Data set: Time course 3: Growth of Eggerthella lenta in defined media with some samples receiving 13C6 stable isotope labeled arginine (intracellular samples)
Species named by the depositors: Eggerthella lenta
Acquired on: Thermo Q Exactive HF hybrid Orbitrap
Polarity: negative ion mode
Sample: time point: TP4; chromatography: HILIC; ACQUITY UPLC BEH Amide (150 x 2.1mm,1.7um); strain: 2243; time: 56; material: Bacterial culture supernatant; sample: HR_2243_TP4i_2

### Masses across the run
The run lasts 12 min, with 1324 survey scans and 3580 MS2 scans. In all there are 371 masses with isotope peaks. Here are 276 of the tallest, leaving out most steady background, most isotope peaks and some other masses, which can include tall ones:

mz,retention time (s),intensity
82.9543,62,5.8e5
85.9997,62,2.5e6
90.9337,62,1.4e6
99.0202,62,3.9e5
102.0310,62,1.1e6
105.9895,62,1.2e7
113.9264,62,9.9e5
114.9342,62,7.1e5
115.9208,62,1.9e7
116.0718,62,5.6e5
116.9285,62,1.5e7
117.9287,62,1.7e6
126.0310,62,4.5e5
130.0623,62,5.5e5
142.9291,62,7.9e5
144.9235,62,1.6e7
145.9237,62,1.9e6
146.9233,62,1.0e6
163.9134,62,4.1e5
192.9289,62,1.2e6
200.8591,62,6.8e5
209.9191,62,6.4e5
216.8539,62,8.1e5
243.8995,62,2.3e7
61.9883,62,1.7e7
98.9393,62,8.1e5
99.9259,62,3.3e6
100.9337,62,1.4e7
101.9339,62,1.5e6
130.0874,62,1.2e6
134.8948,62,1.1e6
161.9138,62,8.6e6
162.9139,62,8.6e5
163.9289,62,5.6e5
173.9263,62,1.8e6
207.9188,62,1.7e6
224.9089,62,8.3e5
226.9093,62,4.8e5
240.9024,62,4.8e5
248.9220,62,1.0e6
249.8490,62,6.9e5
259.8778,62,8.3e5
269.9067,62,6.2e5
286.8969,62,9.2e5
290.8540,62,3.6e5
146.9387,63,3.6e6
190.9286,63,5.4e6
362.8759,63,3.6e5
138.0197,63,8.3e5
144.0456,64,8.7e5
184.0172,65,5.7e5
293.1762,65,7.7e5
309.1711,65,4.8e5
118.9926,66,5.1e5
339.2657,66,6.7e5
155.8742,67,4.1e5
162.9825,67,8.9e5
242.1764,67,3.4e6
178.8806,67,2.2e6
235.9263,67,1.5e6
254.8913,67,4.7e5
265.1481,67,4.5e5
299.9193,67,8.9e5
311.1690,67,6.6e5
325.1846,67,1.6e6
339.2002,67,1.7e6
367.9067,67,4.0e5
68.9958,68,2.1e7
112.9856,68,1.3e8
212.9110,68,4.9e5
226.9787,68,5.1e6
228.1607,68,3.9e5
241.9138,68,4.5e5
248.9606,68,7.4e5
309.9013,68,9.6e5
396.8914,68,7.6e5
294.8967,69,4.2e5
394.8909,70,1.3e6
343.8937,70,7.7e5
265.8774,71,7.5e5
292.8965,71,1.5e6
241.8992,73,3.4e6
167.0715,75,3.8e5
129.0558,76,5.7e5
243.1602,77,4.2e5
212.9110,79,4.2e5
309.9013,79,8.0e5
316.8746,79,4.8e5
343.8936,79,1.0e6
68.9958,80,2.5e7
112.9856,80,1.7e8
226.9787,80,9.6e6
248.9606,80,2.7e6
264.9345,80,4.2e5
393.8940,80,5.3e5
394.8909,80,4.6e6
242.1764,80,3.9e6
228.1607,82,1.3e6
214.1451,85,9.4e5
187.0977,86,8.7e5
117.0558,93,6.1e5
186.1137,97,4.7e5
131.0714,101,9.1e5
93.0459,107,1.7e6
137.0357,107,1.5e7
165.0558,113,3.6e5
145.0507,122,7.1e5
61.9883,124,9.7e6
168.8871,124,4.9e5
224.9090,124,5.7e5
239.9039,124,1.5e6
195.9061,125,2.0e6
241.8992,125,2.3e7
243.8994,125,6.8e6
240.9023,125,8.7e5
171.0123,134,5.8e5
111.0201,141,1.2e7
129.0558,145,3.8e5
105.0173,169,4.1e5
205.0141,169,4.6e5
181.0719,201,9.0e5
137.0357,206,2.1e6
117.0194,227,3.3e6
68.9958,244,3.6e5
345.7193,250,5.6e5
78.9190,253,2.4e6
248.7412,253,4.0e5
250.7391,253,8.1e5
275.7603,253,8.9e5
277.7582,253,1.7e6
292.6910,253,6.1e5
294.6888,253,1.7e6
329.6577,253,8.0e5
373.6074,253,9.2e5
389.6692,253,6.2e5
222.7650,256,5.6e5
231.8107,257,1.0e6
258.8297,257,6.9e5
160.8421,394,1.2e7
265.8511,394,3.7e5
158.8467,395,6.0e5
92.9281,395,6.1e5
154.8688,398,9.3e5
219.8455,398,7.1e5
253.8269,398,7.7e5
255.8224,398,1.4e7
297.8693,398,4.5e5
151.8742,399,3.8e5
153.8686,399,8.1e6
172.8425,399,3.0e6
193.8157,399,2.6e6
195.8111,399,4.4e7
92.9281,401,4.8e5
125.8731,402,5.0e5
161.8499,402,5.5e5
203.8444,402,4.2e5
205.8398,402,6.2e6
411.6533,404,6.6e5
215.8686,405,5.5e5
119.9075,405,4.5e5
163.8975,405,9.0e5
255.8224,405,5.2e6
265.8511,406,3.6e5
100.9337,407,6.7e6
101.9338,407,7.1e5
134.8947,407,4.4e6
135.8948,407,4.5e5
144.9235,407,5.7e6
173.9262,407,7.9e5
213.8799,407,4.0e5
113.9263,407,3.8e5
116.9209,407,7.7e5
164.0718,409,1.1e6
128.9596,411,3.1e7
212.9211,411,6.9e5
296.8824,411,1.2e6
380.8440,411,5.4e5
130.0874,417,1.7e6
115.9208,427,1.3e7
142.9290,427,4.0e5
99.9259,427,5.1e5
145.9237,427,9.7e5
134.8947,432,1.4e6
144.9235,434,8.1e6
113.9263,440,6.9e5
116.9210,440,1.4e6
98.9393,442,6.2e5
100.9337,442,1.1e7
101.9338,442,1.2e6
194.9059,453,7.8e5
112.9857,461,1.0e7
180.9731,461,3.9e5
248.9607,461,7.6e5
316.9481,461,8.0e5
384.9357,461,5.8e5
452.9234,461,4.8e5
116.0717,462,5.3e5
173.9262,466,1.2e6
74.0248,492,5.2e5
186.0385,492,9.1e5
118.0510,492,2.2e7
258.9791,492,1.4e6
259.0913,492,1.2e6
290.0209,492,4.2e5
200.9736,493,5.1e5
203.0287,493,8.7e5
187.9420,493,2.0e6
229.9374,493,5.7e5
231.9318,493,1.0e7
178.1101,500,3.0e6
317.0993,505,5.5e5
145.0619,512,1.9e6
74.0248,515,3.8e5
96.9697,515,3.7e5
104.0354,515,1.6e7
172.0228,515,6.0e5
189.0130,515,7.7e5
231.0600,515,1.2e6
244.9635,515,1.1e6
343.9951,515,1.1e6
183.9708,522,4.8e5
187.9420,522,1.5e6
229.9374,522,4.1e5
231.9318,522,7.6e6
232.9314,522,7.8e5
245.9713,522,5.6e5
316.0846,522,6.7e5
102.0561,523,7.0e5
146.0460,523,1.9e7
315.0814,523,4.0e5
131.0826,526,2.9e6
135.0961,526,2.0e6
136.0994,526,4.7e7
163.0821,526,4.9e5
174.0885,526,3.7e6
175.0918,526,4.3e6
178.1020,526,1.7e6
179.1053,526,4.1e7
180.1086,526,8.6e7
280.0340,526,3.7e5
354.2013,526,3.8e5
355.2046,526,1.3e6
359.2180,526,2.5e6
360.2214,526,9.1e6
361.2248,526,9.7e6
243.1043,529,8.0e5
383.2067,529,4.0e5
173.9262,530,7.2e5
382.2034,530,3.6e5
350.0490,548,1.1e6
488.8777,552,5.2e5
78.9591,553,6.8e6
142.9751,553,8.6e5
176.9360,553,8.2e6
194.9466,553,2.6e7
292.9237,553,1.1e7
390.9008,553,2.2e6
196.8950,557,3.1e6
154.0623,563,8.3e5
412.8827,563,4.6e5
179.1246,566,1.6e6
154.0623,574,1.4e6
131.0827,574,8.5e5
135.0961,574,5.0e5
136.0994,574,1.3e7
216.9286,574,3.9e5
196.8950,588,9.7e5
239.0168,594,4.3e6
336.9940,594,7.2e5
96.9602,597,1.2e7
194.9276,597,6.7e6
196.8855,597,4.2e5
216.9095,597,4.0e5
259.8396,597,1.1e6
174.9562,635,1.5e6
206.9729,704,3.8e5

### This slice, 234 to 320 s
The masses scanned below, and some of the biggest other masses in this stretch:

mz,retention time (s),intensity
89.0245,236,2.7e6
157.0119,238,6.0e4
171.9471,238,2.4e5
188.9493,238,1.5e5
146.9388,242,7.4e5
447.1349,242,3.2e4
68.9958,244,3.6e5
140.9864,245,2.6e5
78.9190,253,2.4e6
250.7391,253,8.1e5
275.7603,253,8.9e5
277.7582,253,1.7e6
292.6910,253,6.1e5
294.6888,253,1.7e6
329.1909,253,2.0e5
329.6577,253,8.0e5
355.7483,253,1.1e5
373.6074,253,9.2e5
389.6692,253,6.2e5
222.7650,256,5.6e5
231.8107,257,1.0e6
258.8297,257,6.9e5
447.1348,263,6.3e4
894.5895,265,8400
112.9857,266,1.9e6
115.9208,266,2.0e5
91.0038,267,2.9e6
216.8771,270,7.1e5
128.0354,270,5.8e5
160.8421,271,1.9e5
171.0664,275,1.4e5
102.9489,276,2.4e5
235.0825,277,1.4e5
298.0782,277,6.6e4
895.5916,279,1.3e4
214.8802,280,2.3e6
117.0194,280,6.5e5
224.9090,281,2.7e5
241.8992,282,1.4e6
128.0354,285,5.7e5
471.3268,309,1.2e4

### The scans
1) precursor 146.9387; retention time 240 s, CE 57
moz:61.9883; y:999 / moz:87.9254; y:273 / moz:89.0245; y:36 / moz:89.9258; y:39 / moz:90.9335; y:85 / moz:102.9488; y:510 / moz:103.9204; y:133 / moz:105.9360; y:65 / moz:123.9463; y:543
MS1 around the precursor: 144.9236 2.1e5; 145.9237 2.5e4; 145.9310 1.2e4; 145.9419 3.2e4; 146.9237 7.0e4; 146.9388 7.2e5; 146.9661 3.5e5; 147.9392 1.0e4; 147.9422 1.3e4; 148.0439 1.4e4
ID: Likely inorganic or metal-containing ion. Estimated probability 0.80.

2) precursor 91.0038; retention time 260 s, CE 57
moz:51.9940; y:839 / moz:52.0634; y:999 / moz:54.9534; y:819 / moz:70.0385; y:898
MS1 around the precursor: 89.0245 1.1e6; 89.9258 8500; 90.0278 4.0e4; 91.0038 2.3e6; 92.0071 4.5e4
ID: Best ion formula, uncertain: C2H3O4-. Some main peaks are unassigned, so the spectrum may be mixed.

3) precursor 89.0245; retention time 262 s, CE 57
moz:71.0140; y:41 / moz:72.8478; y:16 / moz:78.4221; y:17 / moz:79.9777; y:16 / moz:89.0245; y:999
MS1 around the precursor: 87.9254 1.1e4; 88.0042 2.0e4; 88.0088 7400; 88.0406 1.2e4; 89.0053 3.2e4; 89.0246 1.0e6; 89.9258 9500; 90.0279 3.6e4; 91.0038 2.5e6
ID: Best ion formula, uncertain: C3H5O3-.

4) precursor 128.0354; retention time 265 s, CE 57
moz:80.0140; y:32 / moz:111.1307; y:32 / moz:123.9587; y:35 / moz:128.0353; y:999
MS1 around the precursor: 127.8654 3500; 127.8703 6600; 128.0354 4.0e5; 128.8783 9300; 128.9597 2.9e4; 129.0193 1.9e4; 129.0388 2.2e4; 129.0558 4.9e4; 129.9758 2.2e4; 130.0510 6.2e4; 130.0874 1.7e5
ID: Ion formula C5H6NO3-; adduct and structure open.

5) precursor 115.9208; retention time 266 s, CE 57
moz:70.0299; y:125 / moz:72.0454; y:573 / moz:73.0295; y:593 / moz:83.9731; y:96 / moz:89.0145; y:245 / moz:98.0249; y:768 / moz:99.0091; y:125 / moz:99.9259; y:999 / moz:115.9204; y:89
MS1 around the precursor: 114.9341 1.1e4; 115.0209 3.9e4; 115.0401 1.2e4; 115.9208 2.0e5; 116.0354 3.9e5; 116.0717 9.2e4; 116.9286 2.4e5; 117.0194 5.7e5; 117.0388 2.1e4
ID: No formula scored well. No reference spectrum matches. The spectrum may be mixed.

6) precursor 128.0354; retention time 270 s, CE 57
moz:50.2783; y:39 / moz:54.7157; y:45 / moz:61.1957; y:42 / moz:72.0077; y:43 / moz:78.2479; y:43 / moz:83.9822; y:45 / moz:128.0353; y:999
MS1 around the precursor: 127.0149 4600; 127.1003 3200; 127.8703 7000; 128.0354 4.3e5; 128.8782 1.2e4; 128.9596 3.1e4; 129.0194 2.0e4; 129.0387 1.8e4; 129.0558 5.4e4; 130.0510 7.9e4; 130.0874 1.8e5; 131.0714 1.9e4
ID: Ion formula C5H6NO3-; adduct and structure open. This scan alone may not settle the call.

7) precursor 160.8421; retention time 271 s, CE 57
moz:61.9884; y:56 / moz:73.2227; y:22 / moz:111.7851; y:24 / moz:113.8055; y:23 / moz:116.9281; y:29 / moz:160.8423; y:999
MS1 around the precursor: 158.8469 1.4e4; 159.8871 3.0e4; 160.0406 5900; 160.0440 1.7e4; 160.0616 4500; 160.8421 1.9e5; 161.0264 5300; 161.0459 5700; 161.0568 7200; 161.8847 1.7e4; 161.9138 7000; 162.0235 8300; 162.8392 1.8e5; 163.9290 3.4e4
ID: Likely inorganic or metal-containing ion. This scan alone may not settle the call. Estimated probability 0.78.

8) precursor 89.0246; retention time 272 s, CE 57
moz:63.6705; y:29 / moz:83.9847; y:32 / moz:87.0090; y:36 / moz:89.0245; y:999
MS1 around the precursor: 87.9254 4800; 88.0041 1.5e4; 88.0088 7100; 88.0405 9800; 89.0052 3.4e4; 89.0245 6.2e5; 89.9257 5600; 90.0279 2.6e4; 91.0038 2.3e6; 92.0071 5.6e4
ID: Likely formula C3H6O3 ([M-H]-, ion C3H5O3-).

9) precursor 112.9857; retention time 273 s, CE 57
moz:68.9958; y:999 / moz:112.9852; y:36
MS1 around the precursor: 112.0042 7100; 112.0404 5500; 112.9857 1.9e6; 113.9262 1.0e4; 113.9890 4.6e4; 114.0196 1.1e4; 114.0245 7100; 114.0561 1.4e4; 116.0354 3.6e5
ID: [M-H]- of C2HF3O2, probably Trifluoroacetic acid, O=C(O)C(F)(F)F. This scan alone may not settle the call. Estimated probability 0.76.
Peak formulas, by exact mass:
  112.9852 = C2F3O2- (precursor)
  68.9958 = CF3- (CO2 lost)
Candidates for C2HF3O2 [M-H]-, with the chance of each:
  0.76 Trifluoroacetic acid, O=C(O)C(F)(F)F
  0.24 something else

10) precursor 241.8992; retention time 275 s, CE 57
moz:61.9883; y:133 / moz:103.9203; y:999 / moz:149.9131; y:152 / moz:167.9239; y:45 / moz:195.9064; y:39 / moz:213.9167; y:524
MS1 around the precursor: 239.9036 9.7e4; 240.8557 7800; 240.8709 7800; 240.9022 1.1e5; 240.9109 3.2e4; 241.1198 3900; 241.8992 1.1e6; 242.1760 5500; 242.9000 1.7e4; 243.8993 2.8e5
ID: Likely inorganic or metal-containing ion. Estimated probability 0.80.

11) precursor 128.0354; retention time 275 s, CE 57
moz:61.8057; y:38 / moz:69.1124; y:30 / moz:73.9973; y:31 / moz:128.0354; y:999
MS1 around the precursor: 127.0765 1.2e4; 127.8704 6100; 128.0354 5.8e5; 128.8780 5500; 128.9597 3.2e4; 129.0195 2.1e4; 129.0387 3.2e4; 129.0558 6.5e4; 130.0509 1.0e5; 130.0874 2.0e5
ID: Best ion formula, uncertain: C5H6NO3-. This scan alone may not settle the call.

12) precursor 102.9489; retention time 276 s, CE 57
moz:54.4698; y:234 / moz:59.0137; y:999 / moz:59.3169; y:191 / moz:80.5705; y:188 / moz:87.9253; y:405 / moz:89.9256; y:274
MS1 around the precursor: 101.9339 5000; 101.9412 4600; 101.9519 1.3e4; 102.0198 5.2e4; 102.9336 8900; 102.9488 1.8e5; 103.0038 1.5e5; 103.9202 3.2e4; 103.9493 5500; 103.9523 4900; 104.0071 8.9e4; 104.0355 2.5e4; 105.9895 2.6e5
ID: Likely inorganic or metal-containing ion. This scan alone may not settle the call. Estimated probability 0.78.

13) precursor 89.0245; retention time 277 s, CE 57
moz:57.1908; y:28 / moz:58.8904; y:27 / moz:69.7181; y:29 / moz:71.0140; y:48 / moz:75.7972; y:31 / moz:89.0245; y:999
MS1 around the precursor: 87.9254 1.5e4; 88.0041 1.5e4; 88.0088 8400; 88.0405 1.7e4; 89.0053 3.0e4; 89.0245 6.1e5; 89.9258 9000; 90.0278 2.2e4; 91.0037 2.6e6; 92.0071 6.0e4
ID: Likely formula C3H6O3 ([M-H]-, ion C3H5O3-).

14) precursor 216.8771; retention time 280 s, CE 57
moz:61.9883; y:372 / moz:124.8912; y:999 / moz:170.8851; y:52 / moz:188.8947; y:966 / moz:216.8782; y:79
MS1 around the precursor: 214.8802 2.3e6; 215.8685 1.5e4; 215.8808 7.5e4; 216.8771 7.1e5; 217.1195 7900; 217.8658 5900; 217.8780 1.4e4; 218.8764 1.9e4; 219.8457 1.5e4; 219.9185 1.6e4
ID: Likely inorganic or metal-containing ion. Estimated probability 0.80.

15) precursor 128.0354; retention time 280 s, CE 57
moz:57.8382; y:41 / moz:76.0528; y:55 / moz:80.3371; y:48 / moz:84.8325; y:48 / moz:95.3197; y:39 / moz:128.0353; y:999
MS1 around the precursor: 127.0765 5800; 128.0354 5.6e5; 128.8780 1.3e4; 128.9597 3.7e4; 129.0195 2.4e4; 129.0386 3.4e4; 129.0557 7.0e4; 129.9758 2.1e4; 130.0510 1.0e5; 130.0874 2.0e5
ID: Ion formula C5H6NO3-; adduct and structure open. This scan alone may not settle the call.

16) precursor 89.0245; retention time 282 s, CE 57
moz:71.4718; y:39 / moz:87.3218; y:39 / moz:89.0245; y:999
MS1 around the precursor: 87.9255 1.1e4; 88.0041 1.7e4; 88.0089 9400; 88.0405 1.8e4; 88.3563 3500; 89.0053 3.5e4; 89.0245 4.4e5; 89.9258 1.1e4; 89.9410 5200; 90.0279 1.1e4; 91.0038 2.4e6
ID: Ion formula C3H5O3-; adduct and structure open. This scan alone may not settle the call.

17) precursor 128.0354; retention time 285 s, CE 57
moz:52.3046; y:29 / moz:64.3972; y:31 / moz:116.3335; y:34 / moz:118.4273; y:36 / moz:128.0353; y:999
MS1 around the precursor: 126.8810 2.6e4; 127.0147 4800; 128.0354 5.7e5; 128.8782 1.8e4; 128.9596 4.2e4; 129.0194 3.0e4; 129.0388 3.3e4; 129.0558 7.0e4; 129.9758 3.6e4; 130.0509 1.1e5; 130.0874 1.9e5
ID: Best ion formula, uncertain: C5H6NO3-. This scan alone may not settle the call.

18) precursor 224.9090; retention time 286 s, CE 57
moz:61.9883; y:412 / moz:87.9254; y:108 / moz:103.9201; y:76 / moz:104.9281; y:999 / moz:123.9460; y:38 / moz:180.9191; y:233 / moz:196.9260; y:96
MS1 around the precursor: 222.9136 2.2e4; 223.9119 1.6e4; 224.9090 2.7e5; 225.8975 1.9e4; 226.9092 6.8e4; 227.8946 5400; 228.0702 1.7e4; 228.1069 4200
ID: Likely inorganic or metal-containing ion. Estimated probability 0.80.

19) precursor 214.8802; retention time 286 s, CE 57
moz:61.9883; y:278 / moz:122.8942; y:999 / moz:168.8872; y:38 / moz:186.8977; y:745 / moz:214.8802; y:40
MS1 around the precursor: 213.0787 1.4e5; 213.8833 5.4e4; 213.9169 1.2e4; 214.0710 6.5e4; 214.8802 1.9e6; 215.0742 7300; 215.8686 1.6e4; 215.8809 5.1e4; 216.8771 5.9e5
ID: Likely inorganic or metal-containing ion. Estimated probability 0.80.

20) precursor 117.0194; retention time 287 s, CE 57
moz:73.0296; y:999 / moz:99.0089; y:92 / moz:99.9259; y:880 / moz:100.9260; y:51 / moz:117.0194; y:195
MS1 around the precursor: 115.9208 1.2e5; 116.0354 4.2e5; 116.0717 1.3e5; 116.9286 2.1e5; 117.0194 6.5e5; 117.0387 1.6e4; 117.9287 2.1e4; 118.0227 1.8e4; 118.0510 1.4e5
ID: [M-H]- of C4H6O4, probably Succinic acid, O=C(O)CCC(=O)O. Estimated probability 0.75.
Peak formulas, by exact mass:
  117.0194 = C4H5O4- (precursor)
  99.0089 = C4H3O3- (H2O lost)
  73.0296 = C3H5O2- (CO2 lost)
Candidates for C4H6O4 [M-H]-, with the chance of each:
  0.75 Succinic acid, O=C(O)CCC(=O)O
  0.25 something else

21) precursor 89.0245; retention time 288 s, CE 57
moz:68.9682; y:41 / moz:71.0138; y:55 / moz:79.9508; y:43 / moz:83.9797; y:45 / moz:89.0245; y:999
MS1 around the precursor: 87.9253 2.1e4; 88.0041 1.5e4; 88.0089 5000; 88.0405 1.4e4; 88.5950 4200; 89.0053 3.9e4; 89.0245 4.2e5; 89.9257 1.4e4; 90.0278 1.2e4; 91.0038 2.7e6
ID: Likely formula C3H6O3 ([M-H]-, ion C3H5O3-).

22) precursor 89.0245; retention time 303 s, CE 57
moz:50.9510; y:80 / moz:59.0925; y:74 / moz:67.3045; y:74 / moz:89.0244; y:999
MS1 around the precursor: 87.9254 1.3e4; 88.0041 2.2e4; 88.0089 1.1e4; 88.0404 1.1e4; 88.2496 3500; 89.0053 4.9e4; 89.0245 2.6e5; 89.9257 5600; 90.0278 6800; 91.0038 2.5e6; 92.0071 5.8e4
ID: Best ion formula, uncertain: C3H5O3-. This scan alone may not settle the call.

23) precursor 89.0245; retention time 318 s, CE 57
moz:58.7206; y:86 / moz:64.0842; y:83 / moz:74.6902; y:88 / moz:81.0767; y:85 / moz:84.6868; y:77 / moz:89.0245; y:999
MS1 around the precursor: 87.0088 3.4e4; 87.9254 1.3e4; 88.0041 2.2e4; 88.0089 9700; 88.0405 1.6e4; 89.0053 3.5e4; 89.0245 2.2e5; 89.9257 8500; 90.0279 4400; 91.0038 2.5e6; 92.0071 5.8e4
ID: Best ion formula, uncertain: C3H5O3-. This scan alone may not settle the call.

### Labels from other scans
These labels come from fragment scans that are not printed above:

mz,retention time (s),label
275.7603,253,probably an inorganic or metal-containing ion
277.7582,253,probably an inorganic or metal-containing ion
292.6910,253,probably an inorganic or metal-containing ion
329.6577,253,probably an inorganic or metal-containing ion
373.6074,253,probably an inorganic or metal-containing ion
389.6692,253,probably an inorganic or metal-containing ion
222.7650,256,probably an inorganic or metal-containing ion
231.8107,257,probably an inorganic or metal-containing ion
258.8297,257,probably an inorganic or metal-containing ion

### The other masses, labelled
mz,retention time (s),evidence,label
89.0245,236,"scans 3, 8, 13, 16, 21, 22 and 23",probably C3H6O3 [M-H]-
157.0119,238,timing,probably [M-H+HCOONa]- of the molecule that gives 89.0245 (C3H6O3)
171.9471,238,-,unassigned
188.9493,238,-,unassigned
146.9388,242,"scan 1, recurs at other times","probably an inorganic or metal-containing ion (perhaps background, or a peak's tail)"
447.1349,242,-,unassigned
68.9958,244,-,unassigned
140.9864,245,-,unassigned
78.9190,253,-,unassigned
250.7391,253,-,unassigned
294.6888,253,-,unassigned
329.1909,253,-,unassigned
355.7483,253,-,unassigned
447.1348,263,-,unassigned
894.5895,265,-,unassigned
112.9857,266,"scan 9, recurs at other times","likely Trifluoroacetic acid, C2HF3O2 [M-H]-, usually a lab contaminant (perhaps background, or a peak's tail)"
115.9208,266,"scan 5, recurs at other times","unassigned (perhaps background, or a peak's tail)"
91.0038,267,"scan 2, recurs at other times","tentatively C2H3O4- (the spectrum may be mixed) (perhaps background, or a peak's tail)"
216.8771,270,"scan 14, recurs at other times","probably an inorganic or metal-containing ion (perhaps background, or a peak's tail)"
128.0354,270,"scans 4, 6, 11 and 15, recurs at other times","probably C5H6NO3- (perhaps background, or a peak's tail)"
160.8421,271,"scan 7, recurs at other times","probably an inorganic or metal-containing ion (perhaps background, or a peak's tail)"
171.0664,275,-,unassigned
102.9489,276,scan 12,probably an inorganic or metal-containing ion
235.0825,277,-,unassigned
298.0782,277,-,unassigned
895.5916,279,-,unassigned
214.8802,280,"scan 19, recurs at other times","probably an inorganic or metal-containing ion (perhaps background, or a peak's tail)"
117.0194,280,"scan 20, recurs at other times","likely Succinic acid, C4H6O4 [M-H]- (perhaps background, or a peak's tail)"
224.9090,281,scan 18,probably an inorganic or metal-containing ion
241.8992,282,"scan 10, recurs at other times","probably an inorganic or metal-containing ion (perhaps background, or a peak's tail)"
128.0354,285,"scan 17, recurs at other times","tentatively C5H6NO3- (perhaps background, or a peak's tail)"
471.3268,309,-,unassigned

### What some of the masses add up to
- At 236 s, 2 masses probably come from one molecule, C3H6O3: 89.0245 [M-H]- and 157.0119 [M-H+HCOONa]-.